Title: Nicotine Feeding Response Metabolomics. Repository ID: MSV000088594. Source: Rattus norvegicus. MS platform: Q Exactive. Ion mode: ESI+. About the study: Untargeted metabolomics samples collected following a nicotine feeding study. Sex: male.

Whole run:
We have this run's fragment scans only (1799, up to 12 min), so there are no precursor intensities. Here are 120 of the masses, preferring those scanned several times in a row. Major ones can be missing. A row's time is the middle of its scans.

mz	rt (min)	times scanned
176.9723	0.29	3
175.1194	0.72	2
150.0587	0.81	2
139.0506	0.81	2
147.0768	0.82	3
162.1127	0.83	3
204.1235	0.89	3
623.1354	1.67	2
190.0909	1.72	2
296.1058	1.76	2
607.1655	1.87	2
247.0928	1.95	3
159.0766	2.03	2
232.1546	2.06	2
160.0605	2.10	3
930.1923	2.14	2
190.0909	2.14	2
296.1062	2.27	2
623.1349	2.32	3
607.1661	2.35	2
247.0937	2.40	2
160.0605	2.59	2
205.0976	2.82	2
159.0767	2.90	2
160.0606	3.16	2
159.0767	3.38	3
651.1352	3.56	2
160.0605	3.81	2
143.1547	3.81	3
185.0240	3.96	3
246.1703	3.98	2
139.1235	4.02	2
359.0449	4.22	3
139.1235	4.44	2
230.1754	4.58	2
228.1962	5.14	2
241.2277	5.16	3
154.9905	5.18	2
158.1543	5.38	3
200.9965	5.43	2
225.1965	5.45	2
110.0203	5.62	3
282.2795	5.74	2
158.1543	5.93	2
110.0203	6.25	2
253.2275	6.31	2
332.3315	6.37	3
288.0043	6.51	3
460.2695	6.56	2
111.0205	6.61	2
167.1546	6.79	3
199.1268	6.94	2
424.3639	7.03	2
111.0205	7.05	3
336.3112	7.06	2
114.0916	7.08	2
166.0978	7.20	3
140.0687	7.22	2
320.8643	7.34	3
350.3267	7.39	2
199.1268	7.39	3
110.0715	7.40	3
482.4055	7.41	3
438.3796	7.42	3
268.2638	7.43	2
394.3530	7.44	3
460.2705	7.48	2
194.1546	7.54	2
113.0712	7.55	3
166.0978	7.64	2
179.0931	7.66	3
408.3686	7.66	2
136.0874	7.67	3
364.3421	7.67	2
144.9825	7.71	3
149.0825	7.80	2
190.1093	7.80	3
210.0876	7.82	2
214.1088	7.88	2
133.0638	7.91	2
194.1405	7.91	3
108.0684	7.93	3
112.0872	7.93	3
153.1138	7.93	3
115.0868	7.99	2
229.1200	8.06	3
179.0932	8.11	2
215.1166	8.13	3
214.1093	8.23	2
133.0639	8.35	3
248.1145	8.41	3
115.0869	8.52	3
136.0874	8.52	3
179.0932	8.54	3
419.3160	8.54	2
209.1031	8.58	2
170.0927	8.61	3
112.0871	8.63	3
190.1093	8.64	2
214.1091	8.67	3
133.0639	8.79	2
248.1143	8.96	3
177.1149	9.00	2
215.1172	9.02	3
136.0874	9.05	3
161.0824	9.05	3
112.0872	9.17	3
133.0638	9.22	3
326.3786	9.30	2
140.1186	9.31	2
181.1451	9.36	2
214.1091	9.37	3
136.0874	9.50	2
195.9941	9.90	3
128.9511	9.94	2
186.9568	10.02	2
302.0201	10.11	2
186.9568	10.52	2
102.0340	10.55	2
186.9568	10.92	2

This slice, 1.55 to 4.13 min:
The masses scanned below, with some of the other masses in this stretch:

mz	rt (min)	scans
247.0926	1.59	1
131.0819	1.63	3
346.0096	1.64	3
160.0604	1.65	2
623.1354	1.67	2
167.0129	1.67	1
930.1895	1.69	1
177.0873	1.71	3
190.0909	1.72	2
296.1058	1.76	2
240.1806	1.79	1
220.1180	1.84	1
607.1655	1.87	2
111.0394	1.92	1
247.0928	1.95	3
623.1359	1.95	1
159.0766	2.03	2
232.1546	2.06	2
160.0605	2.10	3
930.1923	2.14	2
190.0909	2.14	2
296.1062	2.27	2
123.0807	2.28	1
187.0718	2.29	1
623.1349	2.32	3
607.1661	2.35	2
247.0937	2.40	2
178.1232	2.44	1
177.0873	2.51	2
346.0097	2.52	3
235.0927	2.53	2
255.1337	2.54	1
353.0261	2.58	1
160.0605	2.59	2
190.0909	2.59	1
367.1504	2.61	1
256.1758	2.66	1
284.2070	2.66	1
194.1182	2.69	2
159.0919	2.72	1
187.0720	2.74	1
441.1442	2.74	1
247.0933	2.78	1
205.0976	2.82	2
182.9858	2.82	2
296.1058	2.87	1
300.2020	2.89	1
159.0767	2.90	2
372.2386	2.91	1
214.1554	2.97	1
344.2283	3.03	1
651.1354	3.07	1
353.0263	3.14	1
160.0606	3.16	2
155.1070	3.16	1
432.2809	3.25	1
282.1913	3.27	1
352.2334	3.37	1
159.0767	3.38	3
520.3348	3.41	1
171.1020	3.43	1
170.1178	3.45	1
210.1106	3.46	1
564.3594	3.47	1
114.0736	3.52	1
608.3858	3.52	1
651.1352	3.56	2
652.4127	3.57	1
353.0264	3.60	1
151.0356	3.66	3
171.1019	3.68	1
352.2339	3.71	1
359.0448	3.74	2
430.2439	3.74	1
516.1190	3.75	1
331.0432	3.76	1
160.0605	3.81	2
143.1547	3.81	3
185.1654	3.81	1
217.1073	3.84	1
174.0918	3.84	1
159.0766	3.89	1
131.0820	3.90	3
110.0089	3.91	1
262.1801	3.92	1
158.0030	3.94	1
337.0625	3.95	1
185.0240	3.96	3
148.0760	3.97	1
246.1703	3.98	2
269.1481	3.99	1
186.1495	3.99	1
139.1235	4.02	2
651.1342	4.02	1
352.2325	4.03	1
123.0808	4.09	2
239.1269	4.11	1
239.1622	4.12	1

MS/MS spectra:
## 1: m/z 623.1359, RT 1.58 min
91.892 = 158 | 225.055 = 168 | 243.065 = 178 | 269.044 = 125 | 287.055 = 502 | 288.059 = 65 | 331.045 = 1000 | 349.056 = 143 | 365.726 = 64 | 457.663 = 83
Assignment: Candidate ion formulas, none certain: C38H23O9+, score 0.24.

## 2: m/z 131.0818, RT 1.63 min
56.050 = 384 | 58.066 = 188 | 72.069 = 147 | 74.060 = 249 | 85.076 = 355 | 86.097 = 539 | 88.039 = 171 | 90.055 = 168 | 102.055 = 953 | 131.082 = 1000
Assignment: Likely formula C5H10N2O2 ([M+H]+, ion C5H11N2O2+). Confidence 0.88.
Annotated peaks:
  m/z 56.050 C3H6N+
  m/z 58.066 C3H8N+
  m/z 74.060 C3H8NO+
  m/z 85.076 C4H9N2+
  m/z 88.039 C3H6NO2+
  m/z 90.055 C3H8NO2+
  m/z 102.055 C4H8NO2+
  m/z 131.082 C5H11N2O2+ precursor
Possible structures for C5H10N2O2 [M+H]+ (probability):
  2-imidazolidin-1-ylacetic acid, O=C(O)CN1CCNC1: 0.26
  other: 0.74

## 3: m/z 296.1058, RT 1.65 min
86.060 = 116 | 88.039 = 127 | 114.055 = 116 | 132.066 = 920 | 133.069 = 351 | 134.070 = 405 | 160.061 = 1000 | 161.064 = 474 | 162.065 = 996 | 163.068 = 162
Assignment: Low-mass fragments fit 132.066 C5H10NO3+, 114.055 C5H8NO2+, 88.039 C3H6NO2+, 86.060 C4H8NO+.

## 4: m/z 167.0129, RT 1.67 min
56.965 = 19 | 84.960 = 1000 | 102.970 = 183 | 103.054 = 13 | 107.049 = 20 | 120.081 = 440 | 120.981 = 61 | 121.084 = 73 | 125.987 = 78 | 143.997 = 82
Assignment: Likely calcium adduct ion: CaC5H7N2O2+. Confidence 0.86.

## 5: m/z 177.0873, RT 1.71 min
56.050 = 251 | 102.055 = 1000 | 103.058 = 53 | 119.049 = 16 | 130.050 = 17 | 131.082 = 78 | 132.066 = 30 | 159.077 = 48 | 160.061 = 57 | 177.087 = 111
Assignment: [M+H]+ of C6H12N2O4, probably Ethylenediaminediacetic acid, O=C(O)CNCCNCC(=O)O. Confidence 0.72. Likely class: Carboxylic acids and derivatives.
Annotated peaks:
  m/z 56.050 C3H6N+
  m/z 102.055 C4H8NO2+ from *CCNCC(=O)O
  m/z 131.082 C5H11N2O2+
  m/z 159.077 C6H11N2O3+
  m/z 160.061 C6H10NO4+
  m/z 177.087 C6H13N2O4+ precursor
Possible structures for C6H12N2O4 [M+H]+ (probability):
  Ethylenediaminediacetic acid, O=C(O)CNCCNCC(=O)O: 0.72
  2-[2-aminoethyl(carboxymethyl)amino]acetic acid, NCCN(CC(=O)O)CC(=O)O: 0.11
  other: 0.17

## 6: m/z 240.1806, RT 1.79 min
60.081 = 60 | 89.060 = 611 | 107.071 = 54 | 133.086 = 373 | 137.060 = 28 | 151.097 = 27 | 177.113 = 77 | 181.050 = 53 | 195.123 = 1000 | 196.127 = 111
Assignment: [M+NH4]+ of C10H22O5, probably 3,6,9,12-Tetraoxatetradecan-1-ol, CCOCCOCCOCCOCCO. Confidence 0.73. Likely class: Organooxygen compounds.
Annotated peaks:
  m/z 89.060 C4H9O2+
  m/z 107.071 C4H11O3+ from *OCCOCCO
  m/z 177.113 C8H17O4+
  m/z 195.123 C8H19O5+
Possible structures for C10H22O5 [M+NH4]+ (probability):
  3,6,9,12-Tetraoxatetradecan-1-ol, CCOCCOCCOCCOCCO: 0.73
  other: 0.27

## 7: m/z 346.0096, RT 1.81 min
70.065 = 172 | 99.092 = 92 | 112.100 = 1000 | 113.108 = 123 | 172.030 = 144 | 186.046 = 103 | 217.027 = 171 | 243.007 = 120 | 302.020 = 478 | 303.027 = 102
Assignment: Losses from the precursor: CO2 to 302.020. Low-mass fragments fit 113.108 C6H13N2+, 99.092 C5H11N2+, 70.065 C4H8N+.

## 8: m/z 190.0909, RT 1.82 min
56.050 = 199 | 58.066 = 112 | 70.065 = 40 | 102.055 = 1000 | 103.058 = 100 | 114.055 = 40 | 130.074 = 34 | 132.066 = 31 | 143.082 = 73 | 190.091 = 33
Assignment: Tentatively 2-[3-(carboxymethyl)imidazolidin-1-yl]acetic acid, O=C(O)CN1CCN(CC(=O)O)C1 (C7H12N2O4, [M+H]+). The selected precursor is its M+1 isotope peak. Confidence 0.58.

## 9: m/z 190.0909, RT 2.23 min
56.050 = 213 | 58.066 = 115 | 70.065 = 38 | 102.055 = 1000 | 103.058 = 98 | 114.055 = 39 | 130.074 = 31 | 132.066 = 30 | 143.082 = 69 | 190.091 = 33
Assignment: Tentatively 2-[3-(carboxymethyl)imidazolidin-1-yl]acetic acid, O=C(O)CN1CCN(CC(=O)O)C1 (C7H12N2O4, [M+H]+). The selected precursor is its M+1 isotope peak. Confidence 0.57.

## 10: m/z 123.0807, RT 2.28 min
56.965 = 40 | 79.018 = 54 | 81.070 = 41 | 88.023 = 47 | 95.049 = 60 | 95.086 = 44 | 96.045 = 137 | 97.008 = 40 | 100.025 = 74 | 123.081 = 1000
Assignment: Likely formula C8H10O ([M+H]+, ion C8H11O+).

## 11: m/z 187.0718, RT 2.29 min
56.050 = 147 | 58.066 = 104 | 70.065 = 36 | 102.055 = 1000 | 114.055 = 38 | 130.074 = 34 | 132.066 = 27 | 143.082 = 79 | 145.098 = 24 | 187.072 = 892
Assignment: Ion formula probably C7H11N2O4+. Confidence 0.60.
Annotated peaks:
  m/z 56.050 C3H6N+
  m/z 58.066 C3H8N+
  m/z 102.055 C4H8NO2+
  m/z 143.082 C6H11N2O2+
  m/z 187.072 C7H11N2O4+ precursor
Possible structures for C7H11N2O4 [M]+ (probability):
  O=C(O)C[N+]1(CC(=O)O)C=NCC1: 0.11
  other: 0.89

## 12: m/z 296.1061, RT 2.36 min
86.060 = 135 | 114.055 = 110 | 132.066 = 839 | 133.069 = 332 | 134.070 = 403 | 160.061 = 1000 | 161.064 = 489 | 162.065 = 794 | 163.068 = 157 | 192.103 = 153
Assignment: Low-mass fragments fit 132.066 C5H10NO3+, 114.055 C5H8NO2+, 86.060 C4H8NO+.

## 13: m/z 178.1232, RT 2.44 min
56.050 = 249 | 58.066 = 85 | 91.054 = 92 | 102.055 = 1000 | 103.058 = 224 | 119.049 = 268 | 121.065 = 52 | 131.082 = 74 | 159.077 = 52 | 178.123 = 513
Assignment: Ion formula probably C11H16NO+. Much of the strong signal is not assigned to this ion.

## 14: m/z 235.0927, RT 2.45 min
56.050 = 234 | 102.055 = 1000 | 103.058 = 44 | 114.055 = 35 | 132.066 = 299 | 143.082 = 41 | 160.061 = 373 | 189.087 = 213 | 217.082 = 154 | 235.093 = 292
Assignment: [M+H]+ of C8H14N2O6, probably Ethylenediaminetriacetic acid, O=C(O)CNCCN(CC(=O)O)CC(=O)O. Confidence 0.71. Likely class: Carboxylic acids and derivatives.
Annotated peaks:
  m/z 56.050 C3H6N+
  m/z 102.055 C4H8NO2+ from *CCNCC(=O)O
  m/z 132.066 C5H10NO3+
  m/z 143.082 C6H11N2O2+
  m/z 160.061 C6H10NO4+ from *CCN(CC(=O)O)CC(=O)O
  m/z 189.087 C7H13N2O4+
  m/z 217.082 C8H13N2O5+
  m/z 235.093 C8H15N2O6+ precursor
Possible structures for C8H14N2O6 [M+H]+ (probability):
  Ethylenediaminetriacetic acid, O=C(O)CNCCN(CC(=O)O)CC(=O)O: 0.71
  other: 0.29

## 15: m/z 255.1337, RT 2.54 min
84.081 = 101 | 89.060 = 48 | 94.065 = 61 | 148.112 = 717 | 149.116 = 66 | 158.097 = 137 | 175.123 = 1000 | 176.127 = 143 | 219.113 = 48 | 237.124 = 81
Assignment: Tentatively pyrraline, NC(CCCCn1c(C=O)ccc1CO)C(=O)O (C12H18N2O4, [M+H]+). Confidence 0.69. Likely class: Carboxylic acids and derivatives.
Annotated peaks:
  m/z 84.081 C5H10N+
  m/z 89.060 C4H9O2+
  m/z 94.065 C6H8N+
  m/z 148.112 C10H14N+
  m/z 158.097 C11H12N+
  m/z 175.123 C11H15N2+
  m/z 219.113 C12H15N2O2+
  m/z 237.124 C12H17N2O3+
Possible structures for C12H18N2O4 [M+H]+ (probability):
  pyrraline, NC(CCCCn1c(C=O)ccc1CO)C(=O)O: 0.69
  NC(CCCCc1cc(CO)[nH]c1C=O)C(=O)O: 0.04
  other: 0.27

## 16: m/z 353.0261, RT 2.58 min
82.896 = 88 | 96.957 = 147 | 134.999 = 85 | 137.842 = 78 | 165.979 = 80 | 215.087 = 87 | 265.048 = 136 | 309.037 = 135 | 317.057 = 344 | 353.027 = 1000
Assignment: Reads as inorganic or metal-containing ion. Confidence 0.65.

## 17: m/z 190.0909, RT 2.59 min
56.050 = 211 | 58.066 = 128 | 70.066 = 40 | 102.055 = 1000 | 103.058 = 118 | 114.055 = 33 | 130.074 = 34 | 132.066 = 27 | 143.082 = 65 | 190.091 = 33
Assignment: Tentatively 2-[3-(carboxymethyl)imidazolidin-1-yl]acetic acid, O=C(O)CN1CCN(CC(=O)O)C1 (C7H12N2O4, [M+H]+). The selected precursor is its M+1 isotope peak. Confidence 0.57.

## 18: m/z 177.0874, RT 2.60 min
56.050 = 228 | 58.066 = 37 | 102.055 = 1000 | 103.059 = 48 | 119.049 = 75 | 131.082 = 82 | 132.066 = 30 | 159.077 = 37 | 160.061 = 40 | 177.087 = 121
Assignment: [M+H]+ of C6H12N2O4, probably Ethylenediaminediacetic acid, O=C(O)CNCCNCC(=O)O. Confidence 0.72. Likely class: Carboxylic acids and derivatives.
Annotated peaks:
  m/z 56.050 C3H6N+
  m/z 102.055 C4H8NO2+ from *CCNCC(=O)O
  m/z 131.082 C5H11N2O2+
  m/z 160.061 C6H10NO4+
  m/z 177.087 C6H13N2O4+ precursor
Possible structures for C6H12N2O4 [M+H]+ (probability):
  Ethylenediaminediacetic acid, O=C(O)CNCCNCC(=O)O: 0.72
  2-[2-aminoethyl(carboxymethyl)amino]acetic acid, NCCN(CC(=O)O)CC(=O)O: 0.11
  other: 0.17

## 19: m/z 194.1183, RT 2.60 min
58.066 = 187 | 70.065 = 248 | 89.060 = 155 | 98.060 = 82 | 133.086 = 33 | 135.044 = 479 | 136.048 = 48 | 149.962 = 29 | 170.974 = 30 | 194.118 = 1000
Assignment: Ion formula probably C11H16NO2+. Confidence 0.66.
Annotated peaks:
  m/z 58.066 C3H8N+
  m/z 70.065 C4H8N+
  m/z 98.060 C5H8NO+
  m/z 135.044 C8H7O2+
  m/z 194.118 C11H16NO2+ precursor
Possible structures for C11H16NO2 [M]+ (probability):
  (3-carboxyphenyl)methyl-trimethylazanium, C[N+](C)(C)Cc1cccc(C(=O)O)c1: 0.47
  (4-carboxyphenyl)methyl-trimethylazanium, C[N+](C)(C)Cc1ccc(C(=O)O)cc1: 0.05
  other: 0.48

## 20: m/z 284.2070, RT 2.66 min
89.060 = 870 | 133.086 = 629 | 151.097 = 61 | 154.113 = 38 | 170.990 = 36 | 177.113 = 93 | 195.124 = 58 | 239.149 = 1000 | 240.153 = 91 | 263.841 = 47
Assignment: Tentatively 3,6,9,12,15-Pentaoxaheptadecan-1-ol, CCOCCOCCOCCOCCOCCO (C12H26O6, [M+NH4]+). Confidence 0.55. Likely class: Organooxygen compounds.
Annotated peaks:
  m/z 89.060 C4H9O2+
  m/z 133.086 C6H13O3+
  m/z 151.097 C6H15O4+
  m/z 195.124 C8H19O5+
  m/z 239.149 C10H23O6+
Possible structures for C12H26O6 [M+NH4]+ (probability):
  3,6,9,12,15-Pentaoxaheptadecan-1-ol, CCOCCOCCOCCOCCOCCO: 0.55
  other: 0.45

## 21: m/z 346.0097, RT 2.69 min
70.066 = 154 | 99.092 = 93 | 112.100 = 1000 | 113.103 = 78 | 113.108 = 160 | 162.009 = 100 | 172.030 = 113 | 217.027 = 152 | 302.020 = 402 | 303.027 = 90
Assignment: Likely iron adduct ion: FeC10H14N2O8+. This scan alone may not settle the call. Confidence 0.70.

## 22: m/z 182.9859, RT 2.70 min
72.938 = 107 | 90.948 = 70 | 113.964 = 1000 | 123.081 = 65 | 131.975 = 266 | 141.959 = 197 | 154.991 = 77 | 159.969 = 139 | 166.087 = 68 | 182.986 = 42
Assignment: Reads as inorganic or metal-containing ion. Confidence 0.80.

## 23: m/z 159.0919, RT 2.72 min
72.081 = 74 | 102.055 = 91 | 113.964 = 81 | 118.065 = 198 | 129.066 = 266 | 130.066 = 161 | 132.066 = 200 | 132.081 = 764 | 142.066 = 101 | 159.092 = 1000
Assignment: Likely formula C10H10N2 ([M+H]+, ion C10H11N2+). Confidence 0.75.
Annotated peaks:
  m/z 118.065 C8H8N+
  m/z 130.066 C9H8N+
  m/z 132.081 C9H10N+
  m/z 142.066 C10H8N+
  m/z 159.092 C10H11N2+ precursor
Possible structures for C10H10N2 [M+H]+ (probability):
  1,2,3,4-tetrahydropyrrolo[2,3-b]indole, c1ccc2c3c([nH]c2c1)NCC3: 0.07
  3-(aziridin-2-yl)-1H-indole, c1ccc2c(C3CN3)c[nH]c2c1: 0.05
  2-(1H-indol-3-yl)ethanimine, N=CCc1c[nH]c2ccccc12: 0.04
  other: 0.84

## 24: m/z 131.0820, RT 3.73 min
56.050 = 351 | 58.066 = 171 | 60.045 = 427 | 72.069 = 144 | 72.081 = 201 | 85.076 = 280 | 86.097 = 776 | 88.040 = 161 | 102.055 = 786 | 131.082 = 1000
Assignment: Likely formula C5H10N2O2 ([M+H]+, ion C5H11N2O2+). Confidence 0.86.
Annotated peaks:
  m/z 56.050 C3H6N+
  m/z 58.066 C3H8N+
  m/z 60.045 C2H6NO+
  m/z 72.081 C4H10N+
  m/z 85.076 C4H9N2+
  m/z 88.040 C3H6NO2+
  m/z 102.055 C4H8NO2+
  m/z 131.082 C5H11N2O2+ precursor
Possible structures for C5H10N2O2 [M+H]+ (probability):
  2-imidazolidin-1-ylacetic acid, O=C(O)CN1CCNC1: 0.26
  other: 0.74

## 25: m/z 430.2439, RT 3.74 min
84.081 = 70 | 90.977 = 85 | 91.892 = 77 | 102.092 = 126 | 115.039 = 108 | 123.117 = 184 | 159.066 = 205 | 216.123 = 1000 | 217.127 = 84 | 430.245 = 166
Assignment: [M+H]+ of C21H35NO8, probably COC(=O)CCC(=O)OCCN1C(C)(C)CC(OC(=O)CCC(=O)OC)CC1(C)C. Confidence 0.76. Likely class: Carboxylic acids and derivatives.
Annotated peaks:
  m/z 84.081 C5H10N+ tetrahydropyridinium (piperidine type)
  m/z 102.092 C5H12NO+
  m/z 115.039 C5H7O3+ from *C(=O)CCC(=O)OC
  m/z 123.117 C9H15+
  m/z 159.066 C7H11O4+ from *CCOC(=O)CCC(=O)OC
  m/z 216.123 C10H18NO4+
  m/z 430.245 C21H36NO8+ precursor
Possible structures for C21H35NO8 [M+H]+ (probability):
  COC(=O)CCC(=O)OCCN1C(C)(C)CC(OC(=O)CCC(=O)OC)CC1(C)C: 0.76
  other: 0.24

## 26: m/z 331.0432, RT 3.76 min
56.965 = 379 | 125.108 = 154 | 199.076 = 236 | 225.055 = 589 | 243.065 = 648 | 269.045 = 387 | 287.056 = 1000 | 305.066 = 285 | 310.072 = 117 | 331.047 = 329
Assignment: Low-mass fragments fit 125.108 C7H13N2+.

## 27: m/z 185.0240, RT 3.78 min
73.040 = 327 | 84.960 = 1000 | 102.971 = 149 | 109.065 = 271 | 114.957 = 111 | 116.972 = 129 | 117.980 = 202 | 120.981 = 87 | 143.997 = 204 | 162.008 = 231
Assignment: Reads as inorganic or metal-containing ion. This scan alone may not settle the call. Confidence 0.78.

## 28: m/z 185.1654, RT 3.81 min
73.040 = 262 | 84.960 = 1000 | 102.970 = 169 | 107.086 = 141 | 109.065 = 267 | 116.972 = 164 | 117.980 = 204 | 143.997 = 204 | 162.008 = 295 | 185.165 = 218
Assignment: Low-mass fragments fit 73.040 C2H5N2O+.

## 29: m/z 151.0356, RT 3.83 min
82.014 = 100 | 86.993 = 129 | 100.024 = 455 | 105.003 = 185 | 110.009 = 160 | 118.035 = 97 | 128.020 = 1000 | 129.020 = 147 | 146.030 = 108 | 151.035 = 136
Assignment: Likely magnesium adduct ion: MgC5H7N2O2+. Confidence 0.79.

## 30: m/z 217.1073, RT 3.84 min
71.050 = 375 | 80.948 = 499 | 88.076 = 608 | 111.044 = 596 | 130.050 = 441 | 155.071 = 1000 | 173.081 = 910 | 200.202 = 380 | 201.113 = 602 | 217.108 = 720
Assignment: Losses from the precursor: C6H10O4 to 71.050. Low-mass fragments fit 173.081 C8H13O4+, 155.071 C8H11O3+, 111.044 C6H7O2+, 88.076 C4H10NO+, 71.050 C4H7O+.

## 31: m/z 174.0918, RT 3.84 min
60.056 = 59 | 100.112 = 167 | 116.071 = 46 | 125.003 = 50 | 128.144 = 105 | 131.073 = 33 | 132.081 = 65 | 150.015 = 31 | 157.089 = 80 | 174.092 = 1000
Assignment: Likely formula C11H11NO ([M+H]+, ion C11H12NO+).

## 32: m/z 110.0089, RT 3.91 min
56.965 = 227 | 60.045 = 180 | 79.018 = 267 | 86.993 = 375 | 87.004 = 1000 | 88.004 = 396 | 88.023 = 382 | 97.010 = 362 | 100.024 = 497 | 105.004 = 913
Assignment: Likely magnesium adduct ion: MgC3H4NO2+. Confidence 0.94.

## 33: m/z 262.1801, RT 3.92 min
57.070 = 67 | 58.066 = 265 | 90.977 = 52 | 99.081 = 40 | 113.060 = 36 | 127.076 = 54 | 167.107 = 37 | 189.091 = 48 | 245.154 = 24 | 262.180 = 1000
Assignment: Likely formula C16H23NO2 ([M+H]+, ion C16H24NO2+). This scan alone may not settle the call. Confidence 0.75.
Annotated peaks:
  m/z 57.070 C4H9+
  m/z 58.066 C3H8N+
  m/z 99.081 C6H11O+
  m/z 113.060 C6H9O2+
  m/z 127.076 C7H11O2+
  m/z 167.107 C10H15O2+
  m/z 189.091 C12H13O2+
  m/z 245.154 C16H21O2+
  m/z 262.180 C16H24NO2+ precursor

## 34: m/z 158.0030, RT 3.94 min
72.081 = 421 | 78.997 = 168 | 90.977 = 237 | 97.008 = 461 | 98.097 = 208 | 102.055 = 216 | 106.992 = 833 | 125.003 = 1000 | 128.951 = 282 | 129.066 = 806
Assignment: No annotation.

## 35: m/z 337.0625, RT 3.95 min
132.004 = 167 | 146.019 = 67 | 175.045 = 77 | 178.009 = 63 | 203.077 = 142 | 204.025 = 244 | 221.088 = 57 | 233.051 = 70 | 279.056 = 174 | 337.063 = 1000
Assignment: No annotation.

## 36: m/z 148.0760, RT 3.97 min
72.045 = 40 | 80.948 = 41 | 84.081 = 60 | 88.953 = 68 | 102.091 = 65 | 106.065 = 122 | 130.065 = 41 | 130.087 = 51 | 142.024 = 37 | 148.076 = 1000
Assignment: Likely formula C9H9NO ([M+H]+, ion C9H10NO+).

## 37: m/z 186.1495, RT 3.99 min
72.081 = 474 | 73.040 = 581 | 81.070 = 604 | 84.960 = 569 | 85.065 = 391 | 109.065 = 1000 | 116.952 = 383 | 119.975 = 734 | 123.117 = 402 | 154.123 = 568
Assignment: Ion formula probably C10H20NO2+. Confidence 0.86.
Annotated peaks:
  m/z 81.070 C6H9+
  m/z 85.065 C5H9O+
  m/z 109.065 C7H9O+
  m/z 123.117 C9H15+
  m/z 154.123 C9H16NO+

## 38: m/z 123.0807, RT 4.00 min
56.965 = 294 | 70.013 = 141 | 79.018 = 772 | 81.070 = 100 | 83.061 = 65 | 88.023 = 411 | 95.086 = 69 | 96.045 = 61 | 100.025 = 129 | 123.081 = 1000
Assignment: Likely formula C8H10O ([M+H]+, ion C8H11O+).

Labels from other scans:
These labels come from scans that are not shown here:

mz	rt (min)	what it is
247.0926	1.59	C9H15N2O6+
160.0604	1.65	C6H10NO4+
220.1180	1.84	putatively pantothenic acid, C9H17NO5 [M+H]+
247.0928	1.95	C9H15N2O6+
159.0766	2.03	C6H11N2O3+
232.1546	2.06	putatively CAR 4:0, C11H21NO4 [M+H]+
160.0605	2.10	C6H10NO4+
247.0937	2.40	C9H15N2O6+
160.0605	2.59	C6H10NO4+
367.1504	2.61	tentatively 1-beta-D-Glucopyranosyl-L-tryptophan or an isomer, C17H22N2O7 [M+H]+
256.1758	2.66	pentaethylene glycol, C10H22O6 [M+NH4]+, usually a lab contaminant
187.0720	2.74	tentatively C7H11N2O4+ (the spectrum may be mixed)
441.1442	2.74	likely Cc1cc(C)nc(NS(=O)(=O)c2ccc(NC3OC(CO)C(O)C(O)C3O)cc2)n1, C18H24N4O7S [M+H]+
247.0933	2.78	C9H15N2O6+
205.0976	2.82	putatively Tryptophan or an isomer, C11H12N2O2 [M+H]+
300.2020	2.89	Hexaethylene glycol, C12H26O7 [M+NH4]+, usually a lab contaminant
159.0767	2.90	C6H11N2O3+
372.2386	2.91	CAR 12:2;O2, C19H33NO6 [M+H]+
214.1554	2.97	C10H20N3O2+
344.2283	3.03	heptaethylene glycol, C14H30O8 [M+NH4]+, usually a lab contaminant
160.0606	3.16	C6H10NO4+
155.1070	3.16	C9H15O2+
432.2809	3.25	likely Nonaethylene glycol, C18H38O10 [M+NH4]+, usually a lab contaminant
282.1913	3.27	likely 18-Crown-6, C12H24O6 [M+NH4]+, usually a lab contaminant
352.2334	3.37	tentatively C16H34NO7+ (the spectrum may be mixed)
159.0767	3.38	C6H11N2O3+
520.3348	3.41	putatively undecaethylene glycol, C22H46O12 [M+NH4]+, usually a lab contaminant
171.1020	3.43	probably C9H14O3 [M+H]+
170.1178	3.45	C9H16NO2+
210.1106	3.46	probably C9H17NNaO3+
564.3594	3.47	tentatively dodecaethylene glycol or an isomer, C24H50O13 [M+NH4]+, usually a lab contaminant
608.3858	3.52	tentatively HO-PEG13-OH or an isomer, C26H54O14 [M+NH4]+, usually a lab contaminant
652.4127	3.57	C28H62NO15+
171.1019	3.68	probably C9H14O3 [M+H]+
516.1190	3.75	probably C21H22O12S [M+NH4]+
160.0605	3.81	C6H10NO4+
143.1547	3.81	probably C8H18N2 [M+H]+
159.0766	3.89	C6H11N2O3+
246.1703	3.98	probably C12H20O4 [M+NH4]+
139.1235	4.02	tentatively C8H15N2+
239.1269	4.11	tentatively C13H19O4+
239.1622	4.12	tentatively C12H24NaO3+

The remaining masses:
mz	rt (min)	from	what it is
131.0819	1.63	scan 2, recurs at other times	probably C5H10N2O2 [M+H]+ (perhaps background, or a peak's tail)
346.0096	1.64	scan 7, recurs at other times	unknown (perhaps background, or a peak's tail)
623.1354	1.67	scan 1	unknown
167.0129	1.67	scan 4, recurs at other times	probably a calcium adduct ion (perhaps background, or a peak's tail)
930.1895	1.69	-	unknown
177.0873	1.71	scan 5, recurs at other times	likely Ethylenediaminediacetic acid, C6H12N2O4 [M+H]+ (perhaps background, or a peak's tail)
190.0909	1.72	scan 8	perhaps an isotope peak of C7H13N2O4+
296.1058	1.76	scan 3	unknown
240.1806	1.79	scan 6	likely 3,6,9,12-Tetraoxatetradecan-1-ol, C10H22O5 [M+NH4]+, usually a lab contaminant
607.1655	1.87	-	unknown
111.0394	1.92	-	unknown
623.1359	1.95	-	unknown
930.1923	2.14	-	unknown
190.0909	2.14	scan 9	perhaps an isotope peak of C7H13N2O4+
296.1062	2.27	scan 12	unknown
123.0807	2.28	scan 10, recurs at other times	probably C8H10O [M+H]+ (perhaps background, or a peak's tail)
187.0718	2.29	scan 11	tentatively C7H11N2O4+
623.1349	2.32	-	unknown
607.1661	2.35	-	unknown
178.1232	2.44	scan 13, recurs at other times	tentatively C11H16NO+ (the spectrum may be mixed) (perhaps background, or a peak's tail)
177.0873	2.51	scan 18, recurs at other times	likely Ethylenediaminediacetic acid, C6H12N2O4 [M+H]+ (perhaps background, or a peak's tail)
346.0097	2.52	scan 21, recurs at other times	probably an iron adduct ion (perhaps background, or a peak's tail)
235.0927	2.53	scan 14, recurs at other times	likely Ethylenediaminetriacetic acid, C8H14N2O6 [M+H]+ (perhaps background, or a peak's tail)
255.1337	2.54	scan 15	tentatively pyrraline, C12H18N2O4 [M+H]+
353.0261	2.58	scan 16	probably an inorganic or metal-containing ion
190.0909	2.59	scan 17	perhaps an isotope peak of C7H13N2O4+
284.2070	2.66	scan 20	tentatively 3,6,9,12,15-Pentaoxaheptadecan-1-ol, C12H26O6 [M+NH4]+, usually a lab contaminant
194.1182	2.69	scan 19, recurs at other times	tentatively C11H16NO2+ (perhaps background, or a peak's tail)
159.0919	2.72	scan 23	probably C10H10N2 [M+H]+
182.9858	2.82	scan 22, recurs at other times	probably an inorganic or metal-containing ion (perhaps background, or a peak's tail)
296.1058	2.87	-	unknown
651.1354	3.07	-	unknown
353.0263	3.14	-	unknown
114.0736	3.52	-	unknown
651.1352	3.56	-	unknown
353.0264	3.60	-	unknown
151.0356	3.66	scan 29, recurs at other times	probably a magnesium adduct ion (perhaps background, or a peak's tail)
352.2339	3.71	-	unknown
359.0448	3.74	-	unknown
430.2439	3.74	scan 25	likely COC(=O)CCC(=O)OCCN1C(C)(C)CC(OC(=O)CCC(=O)OC)CC1(C)C, C21H35NO8 [M+H]+, usually a lab contaminant
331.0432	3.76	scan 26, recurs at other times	unknown (perhaps background, or a peak's tail)
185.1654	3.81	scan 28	unknown
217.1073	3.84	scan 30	unknown
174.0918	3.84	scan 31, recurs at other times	probably C11H11NO [M+H]+ (perhaps background, or a peak's tail)
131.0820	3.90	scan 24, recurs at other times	probably C5H10N2O2 [M+H]+ (perhaps background, or a peak's tail)
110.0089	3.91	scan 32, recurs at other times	probably a magnesium adduct ion (perhaps background, or a peak's tail)
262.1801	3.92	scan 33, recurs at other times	probably C16H23NO2 [M+H]+ (perhaps background, or a peak's tail)
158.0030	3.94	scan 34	unknown
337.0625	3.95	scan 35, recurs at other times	unknown (perhaps background, or a peak's tail)
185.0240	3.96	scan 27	probably an inorganic or metal-containing ion
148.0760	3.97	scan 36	probably C9H9NO [M+H]+
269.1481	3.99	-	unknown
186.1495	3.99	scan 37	tentatively C10H20NO2+
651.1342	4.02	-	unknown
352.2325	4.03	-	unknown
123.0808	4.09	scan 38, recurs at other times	probably C8H10O [M+H]+ (perhaps background, or a peak's tail)